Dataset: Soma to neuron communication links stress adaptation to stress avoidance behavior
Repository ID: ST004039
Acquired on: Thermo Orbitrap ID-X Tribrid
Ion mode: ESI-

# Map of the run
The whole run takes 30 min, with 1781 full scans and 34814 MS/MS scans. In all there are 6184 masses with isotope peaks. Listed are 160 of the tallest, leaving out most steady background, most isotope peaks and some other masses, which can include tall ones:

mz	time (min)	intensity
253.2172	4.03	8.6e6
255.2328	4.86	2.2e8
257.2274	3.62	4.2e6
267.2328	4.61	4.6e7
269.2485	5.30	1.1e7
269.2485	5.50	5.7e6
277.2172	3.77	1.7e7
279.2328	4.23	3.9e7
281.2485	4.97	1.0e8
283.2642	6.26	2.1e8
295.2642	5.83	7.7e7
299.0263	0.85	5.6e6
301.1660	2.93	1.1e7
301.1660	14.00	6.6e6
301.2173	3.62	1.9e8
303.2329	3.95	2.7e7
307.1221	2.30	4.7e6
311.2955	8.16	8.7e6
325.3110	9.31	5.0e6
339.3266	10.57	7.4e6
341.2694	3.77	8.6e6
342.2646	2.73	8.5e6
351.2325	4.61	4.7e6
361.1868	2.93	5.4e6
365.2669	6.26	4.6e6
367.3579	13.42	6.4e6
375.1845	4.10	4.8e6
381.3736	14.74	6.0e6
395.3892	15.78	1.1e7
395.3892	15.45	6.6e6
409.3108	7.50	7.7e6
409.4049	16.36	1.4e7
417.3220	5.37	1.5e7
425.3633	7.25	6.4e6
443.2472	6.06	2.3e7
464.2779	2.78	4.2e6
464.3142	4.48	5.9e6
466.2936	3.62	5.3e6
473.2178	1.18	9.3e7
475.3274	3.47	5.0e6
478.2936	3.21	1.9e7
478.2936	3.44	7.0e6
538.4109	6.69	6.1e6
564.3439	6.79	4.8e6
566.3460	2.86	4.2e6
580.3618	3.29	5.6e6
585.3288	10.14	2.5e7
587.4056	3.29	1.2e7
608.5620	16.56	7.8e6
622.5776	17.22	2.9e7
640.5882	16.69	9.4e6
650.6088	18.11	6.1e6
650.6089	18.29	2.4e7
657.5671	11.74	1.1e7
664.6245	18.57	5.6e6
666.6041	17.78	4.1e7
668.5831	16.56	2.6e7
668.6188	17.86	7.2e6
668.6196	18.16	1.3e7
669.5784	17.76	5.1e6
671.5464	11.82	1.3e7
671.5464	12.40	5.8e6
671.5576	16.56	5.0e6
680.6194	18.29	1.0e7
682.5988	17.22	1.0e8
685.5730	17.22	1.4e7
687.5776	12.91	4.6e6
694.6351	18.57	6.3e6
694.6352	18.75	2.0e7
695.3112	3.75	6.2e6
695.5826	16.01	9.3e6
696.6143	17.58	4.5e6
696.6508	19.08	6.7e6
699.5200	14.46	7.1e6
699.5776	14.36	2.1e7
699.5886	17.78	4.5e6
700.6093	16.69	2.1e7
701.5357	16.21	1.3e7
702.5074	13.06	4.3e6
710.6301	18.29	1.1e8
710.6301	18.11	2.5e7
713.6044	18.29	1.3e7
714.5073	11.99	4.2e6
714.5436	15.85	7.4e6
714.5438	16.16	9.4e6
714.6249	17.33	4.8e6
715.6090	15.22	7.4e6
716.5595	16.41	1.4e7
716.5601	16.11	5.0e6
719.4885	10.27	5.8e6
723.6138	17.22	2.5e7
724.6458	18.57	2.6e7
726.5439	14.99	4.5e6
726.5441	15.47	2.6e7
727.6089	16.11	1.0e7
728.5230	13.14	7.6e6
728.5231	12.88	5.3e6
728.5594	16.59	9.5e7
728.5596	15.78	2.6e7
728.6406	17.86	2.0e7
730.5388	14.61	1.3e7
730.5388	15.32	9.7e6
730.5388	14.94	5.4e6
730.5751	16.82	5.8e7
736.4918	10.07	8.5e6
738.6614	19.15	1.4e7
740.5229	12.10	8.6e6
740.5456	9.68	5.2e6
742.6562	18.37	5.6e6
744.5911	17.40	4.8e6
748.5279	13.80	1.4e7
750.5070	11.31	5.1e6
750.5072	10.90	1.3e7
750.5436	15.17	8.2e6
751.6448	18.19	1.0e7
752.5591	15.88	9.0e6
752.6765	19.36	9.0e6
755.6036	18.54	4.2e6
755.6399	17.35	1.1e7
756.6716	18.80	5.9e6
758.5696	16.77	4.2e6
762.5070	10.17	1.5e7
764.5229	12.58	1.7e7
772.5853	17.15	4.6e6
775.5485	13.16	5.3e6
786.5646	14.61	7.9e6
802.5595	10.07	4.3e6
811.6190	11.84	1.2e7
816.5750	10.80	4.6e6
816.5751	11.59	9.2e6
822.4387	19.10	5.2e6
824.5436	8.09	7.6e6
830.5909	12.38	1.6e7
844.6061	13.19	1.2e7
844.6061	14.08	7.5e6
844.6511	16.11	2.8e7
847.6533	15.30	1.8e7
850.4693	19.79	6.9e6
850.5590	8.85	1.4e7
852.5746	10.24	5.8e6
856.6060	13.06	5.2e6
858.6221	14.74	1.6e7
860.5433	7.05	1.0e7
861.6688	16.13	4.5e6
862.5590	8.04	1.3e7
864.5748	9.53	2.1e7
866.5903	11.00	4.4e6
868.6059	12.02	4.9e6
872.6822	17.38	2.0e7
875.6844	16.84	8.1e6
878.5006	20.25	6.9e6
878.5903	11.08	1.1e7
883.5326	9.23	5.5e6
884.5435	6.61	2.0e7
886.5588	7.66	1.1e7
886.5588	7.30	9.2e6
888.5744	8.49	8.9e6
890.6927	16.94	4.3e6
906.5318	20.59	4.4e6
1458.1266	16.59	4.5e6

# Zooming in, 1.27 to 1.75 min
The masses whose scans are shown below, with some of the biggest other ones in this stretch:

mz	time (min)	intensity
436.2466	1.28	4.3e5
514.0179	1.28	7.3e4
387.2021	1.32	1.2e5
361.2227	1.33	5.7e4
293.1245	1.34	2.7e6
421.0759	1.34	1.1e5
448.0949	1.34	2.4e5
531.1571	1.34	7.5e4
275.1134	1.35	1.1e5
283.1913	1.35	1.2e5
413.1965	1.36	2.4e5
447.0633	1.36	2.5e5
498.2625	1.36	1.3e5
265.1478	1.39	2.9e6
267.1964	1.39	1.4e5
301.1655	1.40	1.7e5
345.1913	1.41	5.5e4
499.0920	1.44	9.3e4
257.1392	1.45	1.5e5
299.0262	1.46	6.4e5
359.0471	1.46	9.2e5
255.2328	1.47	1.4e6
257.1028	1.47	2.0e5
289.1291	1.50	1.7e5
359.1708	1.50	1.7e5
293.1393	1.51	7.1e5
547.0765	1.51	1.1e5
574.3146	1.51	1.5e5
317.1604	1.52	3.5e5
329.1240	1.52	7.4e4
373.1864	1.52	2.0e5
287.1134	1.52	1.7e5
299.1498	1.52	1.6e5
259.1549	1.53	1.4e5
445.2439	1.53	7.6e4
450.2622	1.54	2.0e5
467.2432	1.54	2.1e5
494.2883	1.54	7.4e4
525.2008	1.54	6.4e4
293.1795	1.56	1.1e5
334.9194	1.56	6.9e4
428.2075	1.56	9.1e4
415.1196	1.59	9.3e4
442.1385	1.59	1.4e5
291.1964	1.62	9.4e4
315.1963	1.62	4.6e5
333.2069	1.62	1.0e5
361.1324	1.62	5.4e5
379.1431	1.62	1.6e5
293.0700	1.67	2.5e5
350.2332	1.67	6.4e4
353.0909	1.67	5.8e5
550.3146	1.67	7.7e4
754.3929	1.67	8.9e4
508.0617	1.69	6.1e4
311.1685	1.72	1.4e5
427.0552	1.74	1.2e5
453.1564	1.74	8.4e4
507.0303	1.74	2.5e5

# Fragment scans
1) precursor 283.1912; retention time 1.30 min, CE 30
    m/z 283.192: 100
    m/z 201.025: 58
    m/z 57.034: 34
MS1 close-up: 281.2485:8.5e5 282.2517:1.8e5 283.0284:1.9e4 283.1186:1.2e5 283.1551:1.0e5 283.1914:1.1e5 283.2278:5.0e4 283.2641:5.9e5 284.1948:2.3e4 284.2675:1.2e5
Tentative composition C16H27O4-. A better scan would help confirm this. The spectrum may be mixed.

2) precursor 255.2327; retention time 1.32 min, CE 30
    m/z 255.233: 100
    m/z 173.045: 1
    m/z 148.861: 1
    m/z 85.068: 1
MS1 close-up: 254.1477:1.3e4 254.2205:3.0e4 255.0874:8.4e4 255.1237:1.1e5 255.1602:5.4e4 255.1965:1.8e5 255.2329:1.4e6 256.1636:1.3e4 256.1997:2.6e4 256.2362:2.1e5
Tentative composition C16H31O2-.

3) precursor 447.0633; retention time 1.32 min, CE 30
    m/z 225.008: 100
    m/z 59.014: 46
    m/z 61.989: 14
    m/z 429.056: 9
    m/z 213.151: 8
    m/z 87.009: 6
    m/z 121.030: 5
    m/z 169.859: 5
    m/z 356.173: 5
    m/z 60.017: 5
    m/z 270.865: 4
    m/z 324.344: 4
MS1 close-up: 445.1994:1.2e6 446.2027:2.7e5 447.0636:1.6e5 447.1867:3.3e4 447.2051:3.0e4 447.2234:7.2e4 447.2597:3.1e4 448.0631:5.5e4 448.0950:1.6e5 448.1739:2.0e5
No confident formula. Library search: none. The spectrum may be mixed.

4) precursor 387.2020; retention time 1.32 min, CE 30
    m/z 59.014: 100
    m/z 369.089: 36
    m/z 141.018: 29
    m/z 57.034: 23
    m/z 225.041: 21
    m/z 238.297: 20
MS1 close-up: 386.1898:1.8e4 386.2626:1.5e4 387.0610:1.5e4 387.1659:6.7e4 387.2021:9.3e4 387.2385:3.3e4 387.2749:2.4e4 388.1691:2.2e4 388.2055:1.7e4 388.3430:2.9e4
Tentative composition C19H31O8-. A better scan would help confirm this. The spectrum may be mixed.
Peak formulas, by exact mass:
  m/z 57.034 C3H5O-
  m/z 59.014 C2H3O2-

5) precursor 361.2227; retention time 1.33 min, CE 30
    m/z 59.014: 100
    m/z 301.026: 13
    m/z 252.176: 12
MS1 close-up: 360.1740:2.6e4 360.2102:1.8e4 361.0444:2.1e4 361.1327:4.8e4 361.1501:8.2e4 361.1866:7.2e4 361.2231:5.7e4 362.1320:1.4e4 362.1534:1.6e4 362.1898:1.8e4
The ion is C18H33O7-.
Peak formulas, by exact mass:
  m/z 59.014 C2H3O2-

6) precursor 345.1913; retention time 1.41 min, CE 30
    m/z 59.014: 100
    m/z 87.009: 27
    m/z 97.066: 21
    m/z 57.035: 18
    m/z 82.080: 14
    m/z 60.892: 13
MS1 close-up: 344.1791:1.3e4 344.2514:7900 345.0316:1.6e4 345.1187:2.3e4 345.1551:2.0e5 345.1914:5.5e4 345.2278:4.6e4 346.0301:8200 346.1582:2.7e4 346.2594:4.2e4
The ion is C17H29O7-.
Peak formulas, by exact mass:
  m/z 57.035 C3H5O-
  m/z 59.014 C2H3O2-
  m/z 87.009 C3H3O3-
  m/z 97.066 C6H9O-

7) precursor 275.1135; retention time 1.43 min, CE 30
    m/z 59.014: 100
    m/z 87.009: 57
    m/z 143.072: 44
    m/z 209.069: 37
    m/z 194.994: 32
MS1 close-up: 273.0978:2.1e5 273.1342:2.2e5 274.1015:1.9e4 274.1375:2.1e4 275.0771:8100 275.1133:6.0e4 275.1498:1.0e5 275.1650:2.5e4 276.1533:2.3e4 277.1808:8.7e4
The ion is C12H19O7-.
Peak formulas, by exact mass:
  m/z 59.014 C2H3O2-
  m/z 87.009 C3H3O3- loss of C9H16O4
  m/z 143.072 C7H11O3- loss of C5H8O4

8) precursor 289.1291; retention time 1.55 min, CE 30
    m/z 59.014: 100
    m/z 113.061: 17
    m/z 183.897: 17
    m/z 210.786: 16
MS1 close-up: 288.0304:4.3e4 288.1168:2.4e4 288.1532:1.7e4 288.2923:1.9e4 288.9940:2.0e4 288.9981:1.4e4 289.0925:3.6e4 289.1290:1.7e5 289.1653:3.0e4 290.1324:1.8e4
The ion is C13H21O7-.
Peak formulas, by exact mass:
  m/z 59.014 C2H3O2-
  m/z 113.061 C6H9O2- loss of C7H12O5

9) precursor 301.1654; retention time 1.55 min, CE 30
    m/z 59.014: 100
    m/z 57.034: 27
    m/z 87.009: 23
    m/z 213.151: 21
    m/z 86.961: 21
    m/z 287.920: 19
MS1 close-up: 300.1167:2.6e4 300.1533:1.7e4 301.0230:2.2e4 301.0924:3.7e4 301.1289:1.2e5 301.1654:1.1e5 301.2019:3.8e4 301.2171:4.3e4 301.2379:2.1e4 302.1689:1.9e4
The ion is C15H25O6-.
Peak formulas, by exact mass:
  m/z 57.034 C3H5O-
  m/z 59.014 C2H3O2-
  m/z 87.009 C3H3O3-

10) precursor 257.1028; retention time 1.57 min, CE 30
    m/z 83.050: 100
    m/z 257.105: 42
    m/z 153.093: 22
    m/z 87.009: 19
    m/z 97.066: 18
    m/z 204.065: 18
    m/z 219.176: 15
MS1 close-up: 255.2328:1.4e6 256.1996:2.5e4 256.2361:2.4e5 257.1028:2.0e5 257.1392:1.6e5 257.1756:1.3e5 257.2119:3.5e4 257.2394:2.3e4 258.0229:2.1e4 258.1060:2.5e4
The ion is C12H17O6-.
Peak formulas, by exact mass:
  m/z 83.050 C5H7O- loss of C7H10O5
  m/z 87.009 C3H3O3- loss of C9H14O3
  m/z 97.066 C6H9O- loss of C6H8O5
  m/z 153.093 C9H13O2- loss of C3H4O4
  m/z 257.105 C12H17O6- precursor

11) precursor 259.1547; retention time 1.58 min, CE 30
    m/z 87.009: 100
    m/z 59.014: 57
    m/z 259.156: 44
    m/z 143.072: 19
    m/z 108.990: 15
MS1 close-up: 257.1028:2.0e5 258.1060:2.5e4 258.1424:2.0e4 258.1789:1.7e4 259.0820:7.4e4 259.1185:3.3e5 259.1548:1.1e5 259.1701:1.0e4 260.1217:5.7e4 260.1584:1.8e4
The ion is C13H23O5-.
Peak formulas, by exact mass:
  m/z 59.014 C2H3O2-
  m/z 87.009 C3H3O3- loss of C10H20O2
  m/z 143.072 C7H11O3- loss of C6H12O2
  m/z 259.156 C13H23O5- precursor

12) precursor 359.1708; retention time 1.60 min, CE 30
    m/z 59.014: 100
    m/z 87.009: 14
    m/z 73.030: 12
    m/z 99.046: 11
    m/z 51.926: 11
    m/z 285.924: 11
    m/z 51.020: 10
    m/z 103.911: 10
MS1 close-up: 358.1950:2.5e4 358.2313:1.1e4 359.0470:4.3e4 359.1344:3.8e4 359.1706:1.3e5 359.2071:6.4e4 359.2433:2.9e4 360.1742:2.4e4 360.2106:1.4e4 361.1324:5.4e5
The ion is C17H27O8-.
Peak formulas, by exact mass:
  m/z 59.014 C2H3O2-
  m/z 73.030 C3H5O2-
  m/z 87.009 C3H3O3-
  m/z 99.046 C5H7O2-

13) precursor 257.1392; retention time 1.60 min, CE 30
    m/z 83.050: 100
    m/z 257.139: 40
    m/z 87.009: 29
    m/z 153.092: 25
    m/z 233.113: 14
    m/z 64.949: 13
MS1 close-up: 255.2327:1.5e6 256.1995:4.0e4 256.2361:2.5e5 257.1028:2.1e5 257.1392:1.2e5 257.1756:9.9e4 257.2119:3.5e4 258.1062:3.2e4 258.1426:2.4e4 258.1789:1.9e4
The ion is C13H21O5-.
Peak formulas, by exact mass:
  m/z 83.050 C5H7O- loss of C8H14O4
  m/z 87.009 C3H3O3- loss of C10H18O2
  m/z 153.092 C9H13O2- loss of C4H8O3
  m/z 257.139 C13H21O5- precursor

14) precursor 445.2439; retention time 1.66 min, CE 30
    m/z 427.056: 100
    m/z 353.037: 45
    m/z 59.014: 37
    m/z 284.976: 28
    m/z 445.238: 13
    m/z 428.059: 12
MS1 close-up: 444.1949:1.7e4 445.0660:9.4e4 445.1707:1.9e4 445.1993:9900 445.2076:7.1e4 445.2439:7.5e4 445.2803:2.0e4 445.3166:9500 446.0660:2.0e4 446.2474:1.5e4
Tentative composition C22H37O9-. Another ion of the same compound would help confirm this. Some main peaks are unassigned, so the spectrum may be mixed. The spectrum may be mixed.

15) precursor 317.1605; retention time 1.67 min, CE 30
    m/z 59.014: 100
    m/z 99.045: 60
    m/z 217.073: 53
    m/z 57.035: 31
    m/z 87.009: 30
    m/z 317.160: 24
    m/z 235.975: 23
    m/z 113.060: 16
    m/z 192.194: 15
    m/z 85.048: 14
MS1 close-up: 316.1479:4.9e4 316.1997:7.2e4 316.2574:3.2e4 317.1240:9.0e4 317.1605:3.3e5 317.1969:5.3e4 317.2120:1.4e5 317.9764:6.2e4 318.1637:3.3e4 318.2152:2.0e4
Tentative composition C15H25O7-.
Peak formulas, by exact mass:
  m/z 57.035 C3H5O-
  m/z 59.014 C2H3O2-
  m/z 87.009 C3H3O3-
  m/z 99.045 C5H7O2-
  m/z 317.160 C15H25O7- precursor

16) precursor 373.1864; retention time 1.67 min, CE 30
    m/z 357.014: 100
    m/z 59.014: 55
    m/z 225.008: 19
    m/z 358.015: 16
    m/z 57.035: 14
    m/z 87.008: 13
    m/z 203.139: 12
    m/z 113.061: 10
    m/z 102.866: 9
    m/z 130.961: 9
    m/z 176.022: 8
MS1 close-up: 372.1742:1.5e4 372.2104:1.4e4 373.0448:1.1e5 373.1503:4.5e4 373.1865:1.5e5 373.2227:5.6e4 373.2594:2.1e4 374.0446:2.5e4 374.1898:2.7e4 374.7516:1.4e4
Tentative composition C18H29O8-. A better scan would help confirm this. Some main peaks are unassigned, so the spectrum may be mixed. The spectrum may be mixed.

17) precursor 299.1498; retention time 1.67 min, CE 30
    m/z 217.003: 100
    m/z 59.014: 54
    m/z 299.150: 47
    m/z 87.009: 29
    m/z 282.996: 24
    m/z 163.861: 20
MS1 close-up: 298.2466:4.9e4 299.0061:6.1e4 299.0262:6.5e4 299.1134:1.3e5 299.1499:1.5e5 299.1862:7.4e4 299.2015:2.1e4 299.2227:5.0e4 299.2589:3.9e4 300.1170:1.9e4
Tentative composition C15H23O6-. Another ion of the same compound would help confirm this. The spectrum may be mixed.

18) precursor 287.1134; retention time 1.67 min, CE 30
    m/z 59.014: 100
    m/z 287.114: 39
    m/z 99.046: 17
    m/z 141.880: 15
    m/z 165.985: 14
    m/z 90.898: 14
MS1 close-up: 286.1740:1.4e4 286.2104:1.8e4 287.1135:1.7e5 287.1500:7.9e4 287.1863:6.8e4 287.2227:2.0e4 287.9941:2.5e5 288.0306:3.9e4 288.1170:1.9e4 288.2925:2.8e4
Tentative composition C13H19O7-. The spectrum may be mixed.
Peak formulas, by exact mass:
  m/z 59.014 C2H3O2-
  m/z 99.046 C5H7O2- loss of C8H12O5
  m/z 287.114 C13H19O7- precursor

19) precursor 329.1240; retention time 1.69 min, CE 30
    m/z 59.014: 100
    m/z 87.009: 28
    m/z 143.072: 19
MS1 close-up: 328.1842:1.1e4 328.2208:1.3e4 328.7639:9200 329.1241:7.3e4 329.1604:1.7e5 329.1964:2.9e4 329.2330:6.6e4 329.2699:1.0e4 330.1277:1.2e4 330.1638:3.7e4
The ion is C15H21O8-. A better scan would help confirm this. The spectrum may be mixed.
Peak formulas, by exact mass:
  m/z 59.014 C2H3O2-
  m/z 87.009 C3H3O3-
  m/z 143.072 C7H11O3- loss of C8H10O5

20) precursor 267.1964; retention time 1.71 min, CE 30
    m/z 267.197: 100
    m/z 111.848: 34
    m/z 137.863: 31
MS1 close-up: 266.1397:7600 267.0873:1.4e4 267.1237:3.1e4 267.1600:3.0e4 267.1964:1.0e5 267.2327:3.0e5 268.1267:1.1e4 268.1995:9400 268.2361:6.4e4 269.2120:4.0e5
The ion is C16H27O3-. Another ion of the same compound would help confirm this. The spectrum may be mixed.

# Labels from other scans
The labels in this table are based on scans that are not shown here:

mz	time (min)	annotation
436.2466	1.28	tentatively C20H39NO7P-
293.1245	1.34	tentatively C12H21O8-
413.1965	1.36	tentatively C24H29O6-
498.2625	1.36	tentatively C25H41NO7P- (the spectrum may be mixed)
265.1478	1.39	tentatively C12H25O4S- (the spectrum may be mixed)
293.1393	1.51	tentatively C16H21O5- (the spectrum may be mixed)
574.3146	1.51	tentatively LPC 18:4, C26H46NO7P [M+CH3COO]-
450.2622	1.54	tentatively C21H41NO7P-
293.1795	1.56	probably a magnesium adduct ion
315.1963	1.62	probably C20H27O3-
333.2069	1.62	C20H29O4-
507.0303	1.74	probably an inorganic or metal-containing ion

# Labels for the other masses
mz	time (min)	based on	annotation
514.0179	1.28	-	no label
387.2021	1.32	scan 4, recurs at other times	tentatively C19H31O8- (the spectrum may be mixed) (perhaps background, or a peak's tail)
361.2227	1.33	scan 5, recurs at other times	C18H33O7- (perhaps background, or a peak's tail)
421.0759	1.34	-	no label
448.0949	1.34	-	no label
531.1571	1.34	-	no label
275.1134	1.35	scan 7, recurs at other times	C12H19O7- (perhaps background, or a peak's tail)
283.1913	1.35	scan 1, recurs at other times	tentatively C16H27O4- (the spectrum may be mixed) (perhaps background, or a peak's tail)
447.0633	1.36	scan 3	no label
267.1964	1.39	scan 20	probably C16H27O3- (the spectrum may be mixed)
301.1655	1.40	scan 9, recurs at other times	C15H25O6- (perhaps background, or a peak's tail)
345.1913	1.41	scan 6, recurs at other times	C17H29O7- (perhaps background, or a peak's tail)
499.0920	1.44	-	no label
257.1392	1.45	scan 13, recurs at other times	C13H21O5- (perhaps background, or a peak's tail)
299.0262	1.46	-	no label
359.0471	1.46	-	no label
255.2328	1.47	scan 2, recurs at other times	tentatively C16H31O2- (perhaps background, or a peak's tail)
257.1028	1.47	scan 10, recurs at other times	C12H17O6- (perhaps background, or a peak's tail)
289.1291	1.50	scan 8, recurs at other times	C13H21O7- (perhaps background, or a peak's tail)
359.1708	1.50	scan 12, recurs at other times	C17H27O8- (perhaps background, or a peak's tail)
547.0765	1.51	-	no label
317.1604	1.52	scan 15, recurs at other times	tentatively C15H25O7- (perhaps background, or a peak's tail)
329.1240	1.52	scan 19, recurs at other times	probably C15H21O8- (the spectrum may be mixed) (perhaps background, or a peak's tail)
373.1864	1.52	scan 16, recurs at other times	tentatively C18H29O8- (the spectrum may be mixed) (perhaps background, or a peak's tail)
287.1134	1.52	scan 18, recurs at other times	tentatively C13H19O7- (the spectrum may be mixed) (perhaps background, or a peak's tail)
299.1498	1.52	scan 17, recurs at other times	tentatively C15H23O6- (the spectrum may be mixed) (perhaps background, or a peak's tail)
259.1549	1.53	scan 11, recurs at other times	C13H23O5- (perhaps background, or a peak's tail)
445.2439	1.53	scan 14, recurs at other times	tentatively C22H37O9- (the spectrum may be mixed) (perhaps background, or a peak's tail)
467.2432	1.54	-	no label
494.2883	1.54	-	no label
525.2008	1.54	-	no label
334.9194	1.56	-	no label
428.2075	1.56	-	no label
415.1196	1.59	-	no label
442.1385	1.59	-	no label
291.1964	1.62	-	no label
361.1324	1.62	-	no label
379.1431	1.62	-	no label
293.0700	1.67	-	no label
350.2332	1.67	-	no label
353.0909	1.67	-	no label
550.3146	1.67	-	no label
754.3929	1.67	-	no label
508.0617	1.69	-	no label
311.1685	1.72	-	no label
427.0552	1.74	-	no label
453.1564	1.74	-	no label